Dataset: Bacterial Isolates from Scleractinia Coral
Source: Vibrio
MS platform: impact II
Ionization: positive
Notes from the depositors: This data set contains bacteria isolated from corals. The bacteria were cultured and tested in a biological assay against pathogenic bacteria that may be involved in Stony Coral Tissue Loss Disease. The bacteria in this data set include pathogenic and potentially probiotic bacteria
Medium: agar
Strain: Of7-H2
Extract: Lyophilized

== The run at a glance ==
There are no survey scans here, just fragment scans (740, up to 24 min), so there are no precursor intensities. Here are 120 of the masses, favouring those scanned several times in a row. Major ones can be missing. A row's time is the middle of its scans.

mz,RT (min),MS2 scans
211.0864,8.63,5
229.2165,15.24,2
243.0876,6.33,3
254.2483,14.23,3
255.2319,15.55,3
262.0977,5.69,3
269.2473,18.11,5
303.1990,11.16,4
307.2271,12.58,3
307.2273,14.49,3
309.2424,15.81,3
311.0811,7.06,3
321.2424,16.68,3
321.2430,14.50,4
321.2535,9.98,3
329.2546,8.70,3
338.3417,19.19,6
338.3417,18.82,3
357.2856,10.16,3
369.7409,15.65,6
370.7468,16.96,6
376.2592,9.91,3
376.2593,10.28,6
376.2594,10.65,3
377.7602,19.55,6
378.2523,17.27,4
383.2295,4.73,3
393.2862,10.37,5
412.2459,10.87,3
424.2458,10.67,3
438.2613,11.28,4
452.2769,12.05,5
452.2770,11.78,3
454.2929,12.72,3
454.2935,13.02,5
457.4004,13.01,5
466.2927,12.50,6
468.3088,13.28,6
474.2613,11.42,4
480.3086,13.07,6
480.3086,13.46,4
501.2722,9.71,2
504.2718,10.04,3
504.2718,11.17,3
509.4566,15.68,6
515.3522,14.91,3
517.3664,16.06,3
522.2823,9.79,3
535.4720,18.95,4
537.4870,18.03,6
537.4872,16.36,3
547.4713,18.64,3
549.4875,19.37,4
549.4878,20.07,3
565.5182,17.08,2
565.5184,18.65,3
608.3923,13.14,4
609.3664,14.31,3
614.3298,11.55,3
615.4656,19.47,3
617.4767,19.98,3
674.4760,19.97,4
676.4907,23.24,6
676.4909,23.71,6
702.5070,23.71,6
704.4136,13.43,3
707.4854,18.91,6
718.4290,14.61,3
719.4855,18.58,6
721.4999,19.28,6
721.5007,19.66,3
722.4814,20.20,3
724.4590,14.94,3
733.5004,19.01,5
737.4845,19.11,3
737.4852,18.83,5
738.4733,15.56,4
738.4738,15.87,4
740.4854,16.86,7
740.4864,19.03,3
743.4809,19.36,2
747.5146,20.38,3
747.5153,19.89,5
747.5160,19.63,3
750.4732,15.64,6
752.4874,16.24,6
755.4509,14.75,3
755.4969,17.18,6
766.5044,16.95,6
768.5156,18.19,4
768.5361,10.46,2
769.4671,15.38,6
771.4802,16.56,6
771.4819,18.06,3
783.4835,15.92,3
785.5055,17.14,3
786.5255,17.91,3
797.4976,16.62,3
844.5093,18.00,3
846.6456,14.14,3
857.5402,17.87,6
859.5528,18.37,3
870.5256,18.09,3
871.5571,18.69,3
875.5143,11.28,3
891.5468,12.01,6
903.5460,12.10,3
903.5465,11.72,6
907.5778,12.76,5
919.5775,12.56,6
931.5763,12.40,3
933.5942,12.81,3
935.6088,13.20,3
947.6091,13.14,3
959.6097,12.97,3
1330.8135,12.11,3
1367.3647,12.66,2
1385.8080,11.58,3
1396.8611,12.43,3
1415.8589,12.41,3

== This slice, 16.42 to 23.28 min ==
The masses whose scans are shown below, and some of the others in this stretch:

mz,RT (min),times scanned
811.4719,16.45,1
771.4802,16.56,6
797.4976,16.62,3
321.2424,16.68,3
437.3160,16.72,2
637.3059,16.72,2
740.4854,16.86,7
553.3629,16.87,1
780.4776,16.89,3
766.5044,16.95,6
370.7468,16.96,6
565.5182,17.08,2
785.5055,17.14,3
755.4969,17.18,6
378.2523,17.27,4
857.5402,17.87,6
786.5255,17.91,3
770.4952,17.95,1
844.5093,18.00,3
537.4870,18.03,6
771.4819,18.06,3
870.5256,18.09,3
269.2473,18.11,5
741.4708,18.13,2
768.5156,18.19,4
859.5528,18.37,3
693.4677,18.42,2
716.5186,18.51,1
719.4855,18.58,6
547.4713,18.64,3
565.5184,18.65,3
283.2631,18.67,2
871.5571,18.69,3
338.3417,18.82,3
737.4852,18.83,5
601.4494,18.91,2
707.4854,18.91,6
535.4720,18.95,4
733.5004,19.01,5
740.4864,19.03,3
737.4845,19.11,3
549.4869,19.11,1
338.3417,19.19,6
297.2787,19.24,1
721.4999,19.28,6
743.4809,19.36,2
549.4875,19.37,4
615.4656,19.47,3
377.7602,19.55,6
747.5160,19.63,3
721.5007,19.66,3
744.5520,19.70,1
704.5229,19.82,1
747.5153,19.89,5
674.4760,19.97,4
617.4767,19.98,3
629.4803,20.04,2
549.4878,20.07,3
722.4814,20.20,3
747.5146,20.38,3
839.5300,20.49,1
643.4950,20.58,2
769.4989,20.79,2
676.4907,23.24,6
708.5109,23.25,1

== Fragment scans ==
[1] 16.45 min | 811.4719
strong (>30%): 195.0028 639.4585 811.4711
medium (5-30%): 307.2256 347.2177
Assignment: Ion formula probably C41H73NaO12P+.
Assigned peaks:
  811.4711 precursor
  347.2177 C19H32NaO4+
  307.2256 C19H31O3+
  195.0028 C3H9NaO6P+

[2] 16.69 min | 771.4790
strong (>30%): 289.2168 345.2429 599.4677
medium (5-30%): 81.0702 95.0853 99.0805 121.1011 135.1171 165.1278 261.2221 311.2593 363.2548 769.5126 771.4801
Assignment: Low-mass fragments fit 165.1278 C11H17O+, 135.1171 C10H15+, 121.1011 C9H13+, 99.0805 C6H11O+, 95.0853 C7H11+, 81.0702 C6H9+.

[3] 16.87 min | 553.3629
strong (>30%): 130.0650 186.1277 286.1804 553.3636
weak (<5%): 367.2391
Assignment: Ion formula probably C33H49N2O5+. (p = 0.63).
Assigned peaks:
  553.3636 precursor
  286.1804 C18H24NO2+
  186.1277 C13H16N+
  130.0650 C9H8N+

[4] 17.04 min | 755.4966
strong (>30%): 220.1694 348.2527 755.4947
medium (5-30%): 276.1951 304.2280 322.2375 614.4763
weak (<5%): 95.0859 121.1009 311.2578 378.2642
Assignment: Candidate ion formulas, none certain: C40H72N2O9P+, score 0.25.

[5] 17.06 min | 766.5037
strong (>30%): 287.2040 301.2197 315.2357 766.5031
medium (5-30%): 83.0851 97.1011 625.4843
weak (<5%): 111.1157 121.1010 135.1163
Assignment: Mass differences fit C2H8NO4P to 625.4843. Low-mass fragments fit 97.1011 C7H13+, 83.0851 C6H11+.

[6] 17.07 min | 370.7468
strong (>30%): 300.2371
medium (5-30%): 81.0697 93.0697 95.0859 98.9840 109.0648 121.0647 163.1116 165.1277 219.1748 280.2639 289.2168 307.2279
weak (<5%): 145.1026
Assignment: Low-mass fragments fit 165.1277 C11H17O+, 163.1116 C11H15O+, 121.0647 C8H9O+, 109.0648 C7H9O+, 95.0859 C7H11+, 93.0697 C7H9+, 81.0697 C6H9+.

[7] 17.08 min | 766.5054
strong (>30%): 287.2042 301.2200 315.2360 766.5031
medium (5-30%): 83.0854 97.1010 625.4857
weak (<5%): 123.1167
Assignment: Mass differences fit C2H8NO4P to 625.4857. Low-mass fragments fit 97.1010 C7H13+, 83.0854 C6H11+.

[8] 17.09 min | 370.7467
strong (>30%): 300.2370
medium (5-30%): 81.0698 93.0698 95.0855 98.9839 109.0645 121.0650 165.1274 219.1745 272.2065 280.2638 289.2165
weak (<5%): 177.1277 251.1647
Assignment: Low-mass fragments fit 165.1274 C11H17O+, 121.0650 C8H9O+, 109.0645 C7H9O+, 95.0855 C7H11+, 93.0698 C7H9+, 81.0698 C6H9+.

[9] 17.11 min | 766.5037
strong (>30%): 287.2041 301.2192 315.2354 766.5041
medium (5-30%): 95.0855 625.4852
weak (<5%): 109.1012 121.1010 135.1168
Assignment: Mass differences fit C2H8NO4P to 625.4852. Low-mass fragments fit 95.0855 C7H11+.

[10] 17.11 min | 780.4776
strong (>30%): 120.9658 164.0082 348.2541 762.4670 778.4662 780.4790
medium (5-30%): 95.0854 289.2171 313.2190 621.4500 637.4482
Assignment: Mass differences fit H2O to 762.4670. Low-mass fragments fit 95.0854 C7H11+.

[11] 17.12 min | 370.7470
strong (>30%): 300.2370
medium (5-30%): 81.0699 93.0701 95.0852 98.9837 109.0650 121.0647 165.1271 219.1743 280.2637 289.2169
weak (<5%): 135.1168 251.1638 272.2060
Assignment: Low-mass fragments fit 165.1271 C11H17O+, 121.0647 C8H9O+, 109.0650 C7H9O+, 95.0852 C7H11+, 93.0701 C7H9+, 81.0699 C6H9+.

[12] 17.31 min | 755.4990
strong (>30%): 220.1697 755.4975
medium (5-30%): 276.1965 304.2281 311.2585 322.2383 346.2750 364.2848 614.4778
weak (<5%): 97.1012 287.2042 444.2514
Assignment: Candidate ion formulas, none certain: C47H67N2O6+, score 0.10.

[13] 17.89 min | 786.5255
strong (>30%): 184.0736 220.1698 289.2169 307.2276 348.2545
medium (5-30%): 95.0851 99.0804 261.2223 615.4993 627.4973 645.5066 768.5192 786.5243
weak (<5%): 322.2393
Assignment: Ion formula probably C40H78NNaO10P+. Another ion of the same compound would help confirm this. (p = 0.77).
Assigned peaks:
  786.5243 precursor
  645.5066 C38H70NaO6+ loss of C2H8NO4P
  615.4993 C39H67O5+
  348.2545 C21H34NO3+
  307.2276 C19H31O3+
  289.2169 C19H29O2+
  220.1698 C14H22NO+
  99.0804 C6H11O+
  95.0851 C7H11+

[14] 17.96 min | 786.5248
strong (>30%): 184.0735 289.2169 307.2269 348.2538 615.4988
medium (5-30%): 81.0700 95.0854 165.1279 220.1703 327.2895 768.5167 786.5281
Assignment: Low-mass fragments fit 165.1279 C11H17O+, 95.0854 C7H11+, 81.0700 C6H9+.

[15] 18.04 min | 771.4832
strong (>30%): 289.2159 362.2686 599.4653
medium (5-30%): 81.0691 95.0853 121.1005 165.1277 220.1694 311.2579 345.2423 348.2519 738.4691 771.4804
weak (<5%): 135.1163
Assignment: Low-mass fragments fit 165.1277 C11H17O+, 121.1005 C9H13+, 95.0853 C7H11+.

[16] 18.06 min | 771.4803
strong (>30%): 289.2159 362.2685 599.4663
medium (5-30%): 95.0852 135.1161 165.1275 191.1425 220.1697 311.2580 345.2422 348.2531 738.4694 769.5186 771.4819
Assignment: Low-mass fragments fit 165.1275 C11H17O+, 135.1161 C10H15+, 95.0852 C7H11+.

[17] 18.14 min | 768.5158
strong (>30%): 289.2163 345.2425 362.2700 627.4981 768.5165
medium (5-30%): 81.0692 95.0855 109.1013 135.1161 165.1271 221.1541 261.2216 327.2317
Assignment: Likely the lipid PS O-36:5 (C42H74NO9P, [M+H]+). (p = 0.89).
Assigned peaks:
  768.5165 precursor
  627.4981 C40H67O5+ loss of C2H8NO4P
  362.2700 C22H36NO3+
  345.2425 C22H33O3+
  327.2317 C22H31O2+
  289.2163 C19H29O2+
  261.2216 C18H29O+
  221.1541 C14H21O2+
  165.1271 C11H17O+
  135.1161 C10H15+
  109.1013 C8H13+
  95.0855 C7H11+
  81.0692 C6H9+

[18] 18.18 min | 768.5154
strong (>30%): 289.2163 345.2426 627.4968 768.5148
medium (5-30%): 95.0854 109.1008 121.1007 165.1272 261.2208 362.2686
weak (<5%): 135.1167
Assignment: Likely the lipid PS O-36:5 (C42H74NO9P, [M+H]+). (p = 0.89).
Assigned peaks:
  768.5148 precursor
  627.4968 C40H67O5+ loss of C2H8NO4P
  362.2686 C22H36NO3+
  345.2426 C22H33O3+
  289.2163 C19H29O2+
  261.2208 C18H29O+
  165.1272 C11H17O+
  135.1167 C10H15+
  121.1007 C9H13+
  109.1008 C8H13+
  95.0854 C7H11+

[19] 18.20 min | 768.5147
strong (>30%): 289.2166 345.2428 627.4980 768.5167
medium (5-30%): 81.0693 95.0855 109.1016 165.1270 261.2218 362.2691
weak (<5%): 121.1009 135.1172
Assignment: Likely the lipid PS O-36:5 (C42H74NO9P, [M+H]+). (p = 0.89).
Assigned peaks:
  768.5167 precursor
  627.4980 C40H67O5+ loss of C2H8NO4P
  362.2691 C22H36NO3+
  345.2428 C22H33O3+
  289.2166 C19H29O2+
  261.2218 C18H29O+
  165.1270 C11H17O+
  135.1172 C10H15+
  121.1009 C9H13+
  109.1016 C8H13+
  95.0855 C7H11+
  81.0693 C6H9+

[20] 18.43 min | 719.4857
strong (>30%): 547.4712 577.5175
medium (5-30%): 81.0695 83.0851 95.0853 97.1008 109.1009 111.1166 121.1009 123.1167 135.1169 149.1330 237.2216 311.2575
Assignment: Ion formula probably C38H72O10P+.
Assigned peaks:
  577.5175 C37H69O4+ loss of CH3O6P
  547.4712 C35H63O4+ loss of C3H9O6P
  311.2575 C19H35O3+
  237.2216 C16H29O+
  149.1330 C11H17+
  135.1169 C10H15+
  123.1167 C9H15+
  121.1009 C9H13+
  111.1166 C8H15+
  109.1009 C8H13+
  97.1008 C7H13+
  95.0853 C7H11+
  83.0851 C6H11+
  81.0695 C6H9+

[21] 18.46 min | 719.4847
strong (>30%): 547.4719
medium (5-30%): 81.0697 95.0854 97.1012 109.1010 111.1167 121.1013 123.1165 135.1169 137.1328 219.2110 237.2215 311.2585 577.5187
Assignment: Ion formula probably C38H72O10P+.
Assigned peaks:
  577.5187 C37H69O4+ loss of CH3O6P
  547.4719 C35H63O4+ loss of C3H9O6P
  311.2585 C19H35O3+
  237.2215 C16H29O+
  219.2110 C16H27+
  137.1328 C10H17+
  135.1169 C10H15+
  123.1165 C9H15+
  121.1013 C9H13+
  111.1167 C8H15+
  109.1010 C8H13+
  97.1012 C7H13+
  95.0854 C7H11+
  81.0697 C6H9+

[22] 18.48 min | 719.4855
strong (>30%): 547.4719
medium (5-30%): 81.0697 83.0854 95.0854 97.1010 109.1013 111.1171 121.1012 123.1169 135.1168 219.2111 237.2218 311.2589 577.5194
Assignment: Ion formula probably C38H72O10P+.
Assigned peaks:
  577.5194 C37H69O4+ loss of CH3O6P
  547.4719 C35H63O4+ loss of C3H9O6P
  311.2589 C19H35O3+
  237.2218 C16H29O+
  219.2111 C16H27+
  135.1168 C10H15+
  123.1169 C9H15+
  121.1012 C9H13+
  111.1171 C8H15+
  109.1013 C8H13+
  97.1010 C7H13+
  95.0854 C7H11+
  83.0854 C6H11+
  81.0697 C6H9+

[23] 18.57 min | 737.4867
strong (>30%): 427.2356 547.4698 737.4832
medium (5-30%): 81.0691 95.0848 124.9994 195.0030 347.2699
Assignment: Candidate ion formulas, none certain: C40H70N2O8P+, score 0.28. Low-mass fragments fit 95.0848 C7H11+.

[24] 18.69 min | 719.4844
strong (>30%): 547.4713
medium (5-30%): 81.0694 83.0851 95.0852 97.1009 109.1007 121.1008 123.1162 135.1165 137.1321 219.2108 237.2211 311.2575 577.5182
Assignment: Ion formula probably C38H72O10P+.
Assigned peaks:
  577.5182 C37H69O4+ loss of CH3O6P
  547.4713 C35H63O4+ loss of C3H9O6P
  311.2575 C19H35O3+
  237.2211 C16H29O+
  219.2108 C16H27+
  137.1321 C10H17+
  135.1165 C10H15+
  123.1162 C9H15+
  121.1008 C9H13+
  109.1007 C8H13+
  97.1009 C7H13+
  95.0852 C7H11+
  83.0851 C6H11+
  81.0694 C6H9+

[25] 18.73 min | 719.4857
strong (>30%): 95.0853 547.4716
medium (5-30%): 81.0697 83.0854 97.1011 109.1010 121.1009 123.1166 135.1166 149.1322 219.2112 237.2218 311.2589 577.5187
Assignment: Ion formula probably C38H72O10P+.
Assigned peaks:
  577.5187 C37H69O4+ loss of CH3O6P
  547.4716 C35H63O4+ loss of C3H9O6P
  311.2589 C19H35O3+
  237.2218 C16H29O+
  219.2112 C16H27+
  149.1322 C11H17+
  135.1166 C10H15+
  123.1166 C9H15+
  121.1009 C9H13+
  109.1010 C8H13+
  97.1011 C7H13+
  95.0853 C7H11+
  83.0854 C6H11+
  81.0697 C6H9+

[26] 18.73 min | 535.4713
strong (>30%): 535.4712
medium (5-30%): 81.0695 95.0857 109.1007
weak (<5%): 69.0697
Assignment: Ion formula probably C34H63O4+. (p = 0.59).
Assigned peaks:
  535.4712 precursor
  109.1007 C8H13+
  95.0857 C7H11+
  81.0695 C6H9+
  69.0697 C5H9+

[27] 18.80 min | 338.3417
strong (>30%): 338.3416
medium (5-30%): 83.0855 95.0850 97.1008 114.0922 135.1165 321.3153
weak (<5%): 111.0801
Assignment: Ion C22H44NO+, likely [M+H]+ of C22H43NO; structure open. (p = 0.99).
Assigned peaks:
  338.3416 precursor
  321.3153 C22H41O+ loss of NH3
  135.1165 C10H15+
  114.0922 C6H12NO+
  111.0801 C7H11O+
  97.1008 C7H13+
  95.0850 C7H11+
  83.0855 C6H11+

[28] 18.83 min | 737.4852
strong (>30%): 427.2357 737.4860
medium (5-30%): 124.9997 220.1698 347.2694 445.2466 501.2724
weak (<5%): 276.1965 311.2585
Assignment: Candidate ion formulas, none certain: C40H70N2O8P+, score 0.18.

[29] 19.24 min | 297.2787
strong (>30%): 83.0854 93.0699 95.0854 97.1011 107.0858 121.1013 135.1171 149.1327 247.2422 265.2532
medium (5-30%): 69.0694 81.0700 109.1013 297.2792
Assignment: Ion C19H37O2+, likely [M+H]+ of C19H36O2; structure open. (p = 0.83). Likely class: Fatty Acyls.
Assigned peaks:
  297.2792 precursor
  265.2532 C18H33O+ loss of CH4O
  247.2422 C18H31+
  149.1327 C11H17+
  135.1171 C10H15+
  121.1013 C9H13+
  109.1013 C8H13+ loss of C11H24O2
  107.0858 C8H11+
  97.1011 C7H13+
  95.0854 C7H11+
  93.0699 C7H9+
  83.0854 C6H11+
  81.0700 C6H9+
  69.0694 C5H9+

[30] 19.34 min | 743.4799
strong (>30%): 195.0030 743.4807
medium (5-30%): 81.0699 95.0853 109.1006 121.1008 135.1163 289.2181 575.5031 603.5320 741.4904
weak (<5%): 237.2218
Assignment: Ion formula probably C38H73NaO10P+. (p = 0.68).
Assigned peaks:
  743.4807 precursor
  603.5320 C37H72NaO4+ loss of CHO6P
  575.5031 C37H67O4+
  237.2218 C16H29O+
  195.0030 C3H9NaO6P+
  135.1163 C10H15+
  121.1008 C9H13+
  109.1006 C8H13+
  95.0853 C7H11+
  81.0699 C6H9+

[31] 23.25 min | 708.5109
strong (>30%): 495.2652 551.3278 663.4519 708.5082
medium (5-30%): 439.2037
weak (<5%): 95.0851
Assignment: Ion formula probably C49H67NNaO+. (p = 0.87).
Assigned peaks:
  708.5082 precursor
  663.4519 C47H60NaO+ loss of C2H7N
  551.3278 C39H44NaO+ loss of C10H23N
  495.2652 C35H36NaO+
  439.2037 C31H28NaO+

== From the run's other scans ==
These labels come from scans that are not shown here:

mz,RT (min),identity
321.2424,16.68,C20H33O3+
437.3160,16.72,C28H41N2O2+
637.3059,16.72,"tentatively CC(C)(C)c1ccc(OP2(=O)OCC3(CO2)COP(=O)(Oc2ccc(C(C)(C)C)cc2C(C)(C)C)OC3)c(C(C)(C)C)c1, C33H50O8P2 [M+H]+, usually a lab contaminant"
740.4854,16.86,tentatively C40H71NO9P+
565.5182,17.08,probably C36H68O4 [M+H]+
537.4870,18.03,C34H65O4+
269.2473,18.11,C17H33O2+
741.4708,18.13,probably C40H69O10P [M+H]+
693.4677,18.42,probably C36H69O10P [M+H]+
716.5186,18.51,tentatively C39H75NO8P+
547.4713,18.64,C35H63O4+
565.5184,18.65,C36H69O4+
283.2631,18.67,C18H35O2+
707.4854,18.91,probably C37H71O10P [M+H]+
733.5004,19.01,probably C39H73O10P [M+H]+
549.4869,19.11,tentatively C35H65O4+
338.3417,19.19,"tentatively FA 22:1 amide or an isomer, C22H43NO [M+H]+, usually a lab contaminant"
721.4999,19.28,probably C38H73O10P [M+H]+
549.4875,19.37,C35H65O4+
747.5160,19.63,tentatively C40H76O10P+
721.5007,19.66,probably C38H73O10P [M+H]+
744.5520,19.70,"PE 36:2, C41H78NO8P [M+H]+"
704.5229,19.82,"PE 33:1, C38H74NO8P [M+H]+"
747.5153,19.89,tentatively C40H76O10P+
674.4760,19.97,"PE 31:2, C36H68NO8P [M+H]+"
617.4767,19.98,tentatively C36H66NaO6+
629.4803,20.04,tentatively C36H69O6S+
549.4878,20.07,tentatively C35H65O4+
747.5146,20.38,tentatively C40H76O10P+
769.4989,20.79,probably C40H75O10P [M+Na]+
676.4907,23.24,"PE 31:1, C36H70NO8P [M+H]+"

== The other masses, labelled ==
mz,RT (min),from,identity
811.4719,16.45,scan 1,tentatively C41H73NaO12P+
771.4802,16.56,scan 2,not assigned
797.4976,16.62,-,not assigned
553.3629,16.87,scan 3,tentatively C33H49N2O5+
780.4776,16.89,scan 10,not assigned
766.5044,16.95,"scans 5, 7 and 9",not assigned
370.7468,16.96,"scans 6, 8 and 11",not assigned
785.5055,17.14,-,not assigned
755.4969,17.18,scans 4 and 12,not assigned
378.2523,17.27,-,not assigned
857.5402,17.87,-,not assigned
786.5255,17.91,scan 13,tentatively C40H78NNaO10P+
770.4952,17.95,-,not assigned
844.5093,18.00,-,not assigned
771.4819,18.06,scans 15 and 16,not assigned
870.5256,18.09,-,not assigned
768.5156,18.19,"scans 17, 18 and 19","likely PS O-36:5, C42H74NO9P [M+H]+"
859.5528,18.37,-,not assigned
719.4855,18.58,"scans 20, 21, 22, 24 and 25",tentatively C38H72O10P+
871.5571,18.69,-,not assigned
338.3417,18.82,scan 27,probably C22H43NO [M+H]+
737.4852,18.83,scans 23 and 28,not assigned
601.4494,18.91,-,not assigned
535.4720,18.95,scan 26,tentatively C34H63O4+
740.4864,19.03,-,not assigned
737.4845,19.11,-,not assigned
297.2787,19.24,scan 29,probably C19H36O2 [M+H]+
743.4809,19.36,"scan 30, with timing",probably [M+Na]+ of the molecule that gives 721.4999 (C38H73O10P)
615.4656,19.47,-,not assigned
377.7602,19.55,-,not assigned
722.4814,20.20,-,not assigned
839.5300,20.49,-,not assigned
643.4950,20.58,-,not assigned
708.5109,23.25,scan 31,tentatively C49H67NNaO+

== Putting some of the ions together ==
- At 19.28 min, 2 masses probably come from one molecule, C38H73O10P: 721.4999 [M+H]+ and 743.4809 [M+Na]+.